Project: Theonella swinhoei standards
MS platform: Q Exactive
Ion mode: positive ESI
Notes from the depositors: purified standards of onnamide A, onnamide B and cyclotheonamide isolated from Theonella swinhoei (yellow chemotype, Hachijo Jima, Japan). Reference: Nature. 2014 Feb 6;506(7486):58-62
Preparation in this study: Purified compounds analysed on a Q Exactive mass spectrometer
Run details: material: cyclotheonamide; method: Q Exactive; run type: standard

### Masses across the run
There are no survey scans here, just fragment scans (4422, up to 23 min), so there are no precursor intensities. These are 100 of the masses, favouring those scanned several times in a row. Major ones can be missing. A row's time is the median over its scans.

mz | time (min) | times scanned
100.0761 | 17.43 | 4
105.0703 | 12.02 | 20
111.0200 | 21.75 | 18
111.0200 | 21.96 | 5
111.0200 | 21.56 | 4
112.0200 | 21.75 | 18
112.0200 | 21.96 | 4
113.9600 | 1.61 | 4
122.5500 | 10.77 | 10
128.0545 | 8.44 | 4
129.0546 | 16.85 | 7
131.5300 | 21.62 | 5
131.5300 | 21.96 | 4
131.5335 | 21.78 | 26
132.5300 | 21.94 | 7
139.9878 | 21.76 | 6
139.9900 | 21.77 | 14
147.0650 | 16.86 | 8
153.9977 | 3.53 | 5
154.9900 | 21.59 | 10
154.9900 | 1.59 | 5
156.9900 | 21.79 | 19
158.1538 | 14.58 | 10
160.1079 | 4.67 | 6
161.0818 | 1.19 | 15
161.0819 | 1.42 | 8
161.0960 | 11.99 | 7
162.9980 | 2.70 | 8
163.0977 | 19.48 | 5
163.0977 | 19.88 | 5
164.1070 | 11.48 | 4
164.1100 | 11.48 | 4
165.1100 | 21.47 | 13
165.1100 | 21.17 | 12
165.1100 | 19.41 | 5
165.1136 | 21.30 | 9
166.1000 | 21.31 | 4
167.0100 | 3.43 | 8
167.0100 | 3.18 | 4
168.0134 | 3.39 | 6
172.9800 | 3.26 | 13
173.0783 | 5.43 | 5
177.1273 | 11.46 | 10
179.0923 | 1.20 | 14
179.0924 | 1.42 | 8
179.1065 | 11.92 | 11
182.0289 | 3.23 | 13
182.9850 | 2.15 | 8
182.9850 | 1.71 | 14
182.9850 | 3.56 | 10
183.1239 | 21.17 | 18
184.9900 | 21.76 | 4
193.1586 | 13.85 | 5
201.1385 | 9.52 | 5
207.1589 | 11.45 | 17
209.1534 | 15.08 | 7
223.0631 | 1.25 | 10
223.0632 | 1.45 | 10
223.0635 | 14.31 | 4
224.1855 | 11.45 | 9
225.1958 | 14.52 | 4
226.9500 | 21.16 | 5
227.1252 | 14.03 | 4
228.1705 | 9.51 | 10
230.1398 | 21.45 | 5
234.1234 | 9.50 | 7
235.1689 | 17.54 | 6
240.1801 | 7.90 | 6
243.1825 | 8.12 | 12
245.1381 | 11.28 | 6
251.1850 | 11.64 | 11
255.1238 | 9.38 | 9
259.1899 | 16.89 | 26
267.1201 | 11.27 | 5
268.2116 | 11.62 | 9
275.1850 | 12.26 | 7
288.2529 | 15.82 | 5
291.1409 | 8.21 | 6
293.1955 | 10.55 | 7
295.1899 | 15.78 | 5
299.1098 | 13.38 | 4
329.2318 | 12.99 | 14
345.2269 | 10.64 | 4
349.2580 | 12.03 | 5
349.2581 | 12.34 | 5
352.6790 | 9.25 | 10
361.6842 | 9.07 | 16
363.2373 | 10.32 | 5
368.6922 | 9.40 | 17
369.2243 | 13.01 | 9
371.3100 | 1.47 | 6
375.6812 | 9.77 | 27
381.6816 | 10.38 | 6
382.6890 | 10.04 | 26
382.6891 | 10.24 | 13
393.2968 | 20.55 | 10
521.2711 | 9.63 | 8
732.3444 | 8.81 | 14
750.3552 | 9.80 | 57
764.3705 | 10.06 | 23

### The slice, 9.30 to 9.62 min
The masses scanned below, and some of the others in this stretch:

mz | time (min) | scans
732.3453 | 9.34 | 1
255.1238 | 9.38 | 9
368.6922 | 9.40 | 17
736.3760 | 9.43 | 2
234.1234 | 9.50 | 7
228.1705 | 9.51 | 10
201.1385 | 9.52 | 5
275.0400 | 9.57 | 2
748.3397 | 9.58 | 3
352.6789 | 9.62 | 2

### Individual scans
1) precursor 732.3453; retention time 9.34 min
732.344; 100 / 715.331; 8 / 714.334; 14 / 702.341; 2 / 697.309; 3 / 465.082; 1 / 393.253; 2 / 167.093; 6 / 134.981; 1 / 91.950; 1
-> Likely formula C36H45N9O8 ([M+H]+, ion C36H46N9O8+).

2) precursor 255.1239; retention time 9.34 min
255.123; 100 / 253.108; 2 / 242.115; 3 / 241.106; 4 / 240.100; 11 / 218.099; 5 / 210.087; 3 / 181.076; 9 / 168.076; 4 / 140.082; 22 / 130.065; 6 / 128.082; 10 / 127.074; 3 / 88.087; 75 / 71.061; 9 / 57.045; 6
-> Tentative formulas, best first: C14H15N4O+, score 0.58. If right, neutral C14H14N4O, [M+H]+. If C14H15N4O+: peaks explained: 181.076 C12H9N2+, 140.082 C6H10N3O+, 130.065 C9H8N+, 128.082 C5H10N3O+, 71.061 C3H7N2+, 57.045 C2H5N2+.

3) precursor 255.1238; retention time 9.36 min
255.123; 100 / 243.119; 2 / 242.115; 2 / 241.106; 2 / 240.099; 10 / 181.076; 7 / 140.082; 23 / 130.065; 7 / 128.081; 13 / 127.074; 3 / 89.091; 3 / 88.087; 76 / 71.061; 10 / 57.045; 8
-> Formula C14H14N4O ([M+H]+), rings plus double bonds: 10. No structure assigned.
Fragment ions: m/z 57.045 C2H5N2+ loss of C12H10N2O; m/z 71.061 C3H7N2+ loss of C11H8N2O; m/z 128.081 C5H10N3O+ loss of C9H5N; m/z 130.065 C9H8N+ loss of C5H7N3O; m/z 140.082 C6H10N3O+ loss of C8H5N; m/z 181.076 C12H9N2+ loss of C2H6N2O; m/z 255.123 C14H15N4O+ (precursor)

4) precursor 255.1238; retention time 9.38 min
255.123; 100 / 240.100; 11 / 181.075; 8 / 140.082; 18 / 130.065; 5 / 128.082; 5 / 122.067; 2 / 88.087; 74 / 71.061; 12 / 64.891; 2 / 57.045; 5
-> C14H15N4O+ fits the precursor's mass; [M+H]+ of C14H14N4O. Structure not assigned.
Fragment ions: m/z 57.045 C2H5N2+ loss of C12H10N2O; m/z 71.061 C3H7N2+ loss of C11H8N2O; m/z 128.082 C5H10N3O+ loss of C9H5N; m/z 130.065 C9H8N+ loss of C5H7N3O; m/z 140.082 C6H10N3O+ loss of C8H5N; m/z 240.100 C13H12N4O+•; m/z 255.123 C14H15N4O+ (precursor)

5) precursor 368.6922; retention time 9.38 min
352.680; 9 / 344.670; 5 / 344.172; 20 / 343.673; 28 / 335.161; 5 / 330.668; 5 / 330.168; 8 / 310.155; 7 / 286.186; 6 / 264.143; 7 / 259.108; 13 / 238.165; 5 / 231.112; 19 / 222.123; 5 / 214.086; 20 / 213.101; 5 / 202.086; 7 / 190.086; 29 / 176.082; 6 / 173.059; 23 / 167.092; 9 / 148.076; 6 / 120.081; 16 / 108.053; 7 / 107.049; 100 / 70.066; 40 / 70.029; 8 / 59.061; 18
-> By mass alone: 120.081 C8H10N+, 107.049 C7H7O+, 70.066 C4H8N+, 70.029 C3H4NO+, 59.061 C2H7N2+.

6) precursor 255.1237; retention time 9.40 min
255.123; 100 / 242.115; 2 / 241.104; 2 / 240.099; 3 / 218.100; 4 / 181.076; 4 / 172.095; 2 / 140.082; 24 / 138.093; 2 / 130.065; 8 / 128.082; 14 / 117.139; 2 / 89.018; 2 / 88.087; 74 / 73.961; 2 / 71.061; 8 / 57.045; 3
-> C14H15N4O+ fits the precursor's mass; [M+H]+ of C14H14N4O. Structure not assigned.
Fragment ions: m/z 57.045 C2H5N2+ loss of C12H10N2O; m/z 71.061 C3H7N2+ loss of C11H8N2O; m/z 128.082 C5H10N3O+ loss of C9H5N; m/z 130.065 C9H8N+ loss of C5H7N3O; m/z 140.082 C6H10N3O+ loss of C8H5N; m/z 181.076 C12H9N2+ loss of C2H6N2O; m/z 255.123 C14H15N4O+ (precursor)

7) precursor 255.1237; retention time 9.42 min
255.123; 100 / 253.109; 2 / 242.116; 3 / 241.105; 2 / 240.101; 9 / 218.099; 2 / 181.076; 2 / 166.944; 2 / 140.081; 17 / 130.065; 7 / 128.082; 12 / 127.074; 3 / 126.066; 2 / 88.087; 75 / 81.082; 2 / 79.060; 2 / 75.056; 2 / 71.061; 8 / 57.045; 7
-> Ion C14H15N4O+; neutral C14H14N4O, RDBE 10; structure open.
Fragment ions: m/z 57.045 C2H5N2+ loss of C12H10N2O; m/z 71.061 C3H7N2+ loss of C11H8N2O; m/z 128.082 C5H10N3O+ loss of C9H5N; m/z 130.065 C9H8N+ loss of C5H7N3O; m/z 140.081 C6H10N3O+ loss of C8H5N; m/z 240.101 C13H12N4O+•; m/z 255.123 C14H15N4O+ (precursor)

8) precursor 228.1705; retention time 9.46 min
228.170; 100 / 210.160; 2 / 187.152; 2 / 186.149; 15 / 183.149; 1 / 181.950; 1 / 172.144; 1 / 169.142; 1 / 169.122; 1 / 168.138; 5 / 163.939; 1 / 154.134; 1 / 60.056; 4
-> Likely formula C11H21N3O2 ([M+H]+, ion C11H22N3O2+). Estimated probability 0.71.
Fragment ions: m/z 154.134 C8H16N3+ loss of C3H6O2; m/z 168.138 C10H18NO+ loss of CH4N2O; m/z 172.144 C8H18N3O+ loss of C3H4O; m/z 183.149 C10H19N2O+ loss of CH3NO; m/z 186.149 C10H20NO2+ loss of CH2N2; m/z 210.160 C11H20N3O+ loss of H2O; m/z 228.170 C11H22N3O2+ (precursor)

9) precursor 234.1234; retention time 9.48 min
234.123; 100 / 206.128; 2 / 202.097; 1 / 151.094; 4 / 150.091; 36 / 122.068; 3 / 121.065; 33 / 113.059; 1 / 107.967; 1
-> Likely formula C12H15N3O2 ([M+H]+, ion C12H16N3O2+). Estimated probability 0.96.
Fragment ions: m/z 121.065 C8H9O+ loss of C4H7N3O; m/z 150.091 C9H12NO+ loss of C3H4N2O; m/z 234.123 C12H16N3O2+ (precursor)

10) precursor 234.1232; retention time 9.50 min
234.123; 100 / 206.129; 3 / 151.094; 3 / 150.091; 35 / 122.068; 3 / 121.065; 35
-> Likely formula C12H15N3O2 ([M+H]+, ion C12H16N3O2+). Estimated probability 0.96.
Fragment ions: m/z 121.065 C8H9O+ loss of C4H7N3O; m/z 150.091 C9H12NO+ loss of C3H4N2O; m/z 206.129 C11H16N3O+ loss of CO; m/z 234.123 C12H16N3O2+ (precursor)

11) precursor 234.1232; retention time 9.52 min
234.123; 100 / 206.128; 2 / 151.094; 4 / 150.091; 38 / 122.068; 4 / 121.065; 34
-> Likely formula C12H15N3O2 ([M+H]+, ion C12H16N3O2+). Estimated probability 0.96.
Fragment ions: m/z 121.065 C8H9O+ loss of C4H7N3O; m/z 150.091 C9H12NO+ loss of C3H4N2O; m/z 234.123 C12H16N3O2+ (precursor)

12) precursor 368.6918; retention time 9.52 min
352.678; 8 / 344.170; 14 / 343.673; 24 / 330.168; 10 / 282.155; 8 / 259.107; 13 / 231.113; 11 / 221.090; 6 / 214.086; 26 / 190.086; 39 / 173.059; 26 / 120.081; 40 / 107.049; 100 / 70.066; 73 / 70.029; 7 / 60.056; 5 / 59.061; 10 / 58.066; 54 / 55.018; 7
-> By mass alone: 120.081 C8H10N+, 70.066 C4H8N+, 70.029 C3H4NO+, 59.061 C2H7N2+, 58.066 C3H8N+, 55.018 C3H3O+.

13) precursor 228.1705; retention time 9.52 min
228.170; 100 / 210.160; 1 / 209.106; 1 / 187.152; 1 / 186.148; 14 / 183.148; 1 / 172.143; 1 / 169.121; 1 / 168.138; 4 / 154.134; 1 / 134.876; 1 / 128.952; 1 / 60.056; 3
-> Likely formula C11H21N3O2 ([M+H]+, ion C11H22N3O2+). Estimated probability 0.71.
Fragment ions: m/z 154.134 C8H16N3+ loss of C3H6O2; m/z 168.138 C10H18NO+ loss of CH4N2O; m/z 186.148 C10H20NO2+ loss of CH2N2; m/z 210.160 C11H20N3O+ loss of H2O; m/z 228.170 C11H22N3O2+ (precursor)

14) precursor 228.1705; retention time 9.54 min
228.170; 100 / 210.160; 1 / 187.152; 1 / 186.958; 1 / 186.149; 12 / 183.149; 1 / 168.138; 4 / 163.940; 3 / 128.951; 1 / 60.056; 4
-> Likely formula C11H21N3O2 ([M+H]+, ion C11H22N3O2+). Estimated probability 0.71.
Fragment ions: m/z 168.138 C10H18NO+ loss of CH4N2O; m/z 183.149 C10H19N2O+ loss of CH3NO; m/z 186.149 C10H20NO2+ loss of CH2N2; m/z 210.160 C11H20N3O+ loss of H2O; m/z 228.170 C11H22N3O2+ (precursor)

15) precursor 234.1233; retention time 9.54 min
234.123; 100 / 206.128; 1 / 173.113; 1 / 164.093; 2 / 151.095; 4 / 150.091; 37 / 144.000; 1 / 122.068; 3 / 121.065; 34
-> Likely formula C12H15N3O2 ([M+H]+, ion C12H16N3O2+). Estimated probability 0.96.
Fragment ions: m/z 121.065 C8H9O+ loss of C4H7N3O; m/z 150.091 C9H12NO+ loss of C3H4N2O; m/z 234.123 C12H16N3O2+ (precursor)

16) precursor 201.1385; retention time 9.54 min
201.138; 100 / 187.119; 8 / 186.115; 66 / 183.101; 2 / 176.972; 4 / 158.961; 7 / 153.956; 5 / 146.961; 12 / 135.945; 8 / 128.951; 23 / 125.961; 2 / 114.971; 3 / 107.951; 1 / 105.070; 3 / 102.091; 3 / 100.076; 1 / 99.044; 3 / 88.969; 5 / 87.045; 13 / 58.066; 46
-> Best ion formula, uncertain: C13H17N2+. Estimated probability 0.85.
Fragment ions: m/z 58.066 C3H8N+ loss of C10H9N; m/z 105.070 C8H9+ loss of C5H8N2; m/z 186.115 C12H14N2+•; m/z 201.138 C13H17N2+ (precursor)

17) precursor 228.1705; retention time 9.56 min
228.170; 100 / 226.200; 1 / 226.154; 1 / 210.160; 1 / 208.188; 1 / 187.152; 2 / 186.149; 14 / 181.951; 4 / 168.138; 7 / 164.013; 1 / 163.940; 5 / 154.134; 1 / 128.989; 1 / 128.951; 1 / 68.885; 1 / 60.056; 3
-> Best ion formula, uncertain: C11H22N3O2+. This spectrum alone may not be enough to confirm it. Estimated probability 0.67.
Fragment ions: m/z 154.134 C8H16N3+ loss of C3H6O2; m/z 168.138 C10H18NO+ loss of CH4N2O; m/z 186.149 C10H20NO2+ loss of CH2N2; m/z 210.160 C11H20N3O+ loss of H2O; m/z 228.170 C11H22N3O2+ (precursor)

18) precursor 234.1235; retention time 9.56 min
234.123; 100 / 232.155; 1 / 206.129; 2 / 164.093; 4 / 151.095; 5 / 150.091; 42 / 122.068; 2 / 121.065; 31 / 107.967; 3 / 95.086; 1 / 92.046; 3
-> Likely formula C12H15N3O2 ([M+H]+, ion C12H16N3O2+). Estimated probability 0.95.
Fragment ions: m/z 121.065 C8H9O+ loss of C4H7N3O; m/z 150.091 C9H12NO+ loss of C3H4N2O; m/z 234.123 C12H16N3O2+ (precursor)

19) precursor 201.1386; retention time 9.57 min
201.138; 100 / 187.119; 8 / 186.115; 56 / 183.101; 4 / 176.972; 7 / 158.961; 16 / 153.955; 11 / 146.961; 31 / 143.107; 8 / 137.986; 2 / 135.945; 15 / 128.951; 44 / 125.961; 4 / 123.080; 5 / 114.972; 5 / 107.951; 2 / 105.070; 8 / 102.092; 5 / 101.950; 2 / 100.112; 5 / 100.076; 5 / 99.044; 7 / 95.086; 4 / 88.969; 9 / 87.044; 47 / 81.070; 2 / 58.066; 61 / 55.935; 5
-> Best ion formula, uncertain: C13H17N2+.

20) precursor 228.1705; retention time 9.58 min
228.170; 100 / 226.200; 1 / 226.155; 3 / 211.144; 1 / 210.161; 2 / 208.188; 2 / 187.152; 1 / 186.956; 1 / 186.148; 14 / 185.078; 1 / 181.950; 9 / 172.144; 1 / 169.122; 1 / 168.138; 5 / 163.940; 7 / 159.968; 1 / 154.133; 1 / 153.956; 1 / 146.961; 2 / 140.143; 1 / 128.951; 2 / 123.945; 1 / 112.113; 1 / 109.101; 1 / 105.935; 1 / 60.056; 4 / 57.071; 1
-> Best ion formula, uncertain: C11H22N3O2+. This spectrum alone may not be enough to confirm it.

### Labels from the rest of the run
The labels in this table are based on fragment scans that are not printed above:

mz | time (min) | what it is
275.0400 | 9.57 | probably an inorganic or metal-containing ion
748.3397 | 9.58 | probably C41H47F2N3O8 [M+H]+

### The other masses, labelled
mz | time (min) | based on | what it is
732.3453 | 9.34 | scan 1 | probably C36H45N9O8 [M+H]+
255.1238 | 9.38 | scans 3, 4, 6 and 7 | probably C14H14N4O [M+H]+
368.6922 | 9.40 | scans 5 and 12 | no label
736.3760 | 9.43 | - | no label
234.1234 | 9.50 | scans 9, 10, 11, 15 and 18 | probably C12H15N3O2 [M+H]+
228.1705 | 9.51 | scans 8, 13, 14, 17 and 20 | probably C11H21N3O2 [M+H]+
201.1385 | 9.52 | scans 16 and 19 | tentatively C13H17N2+
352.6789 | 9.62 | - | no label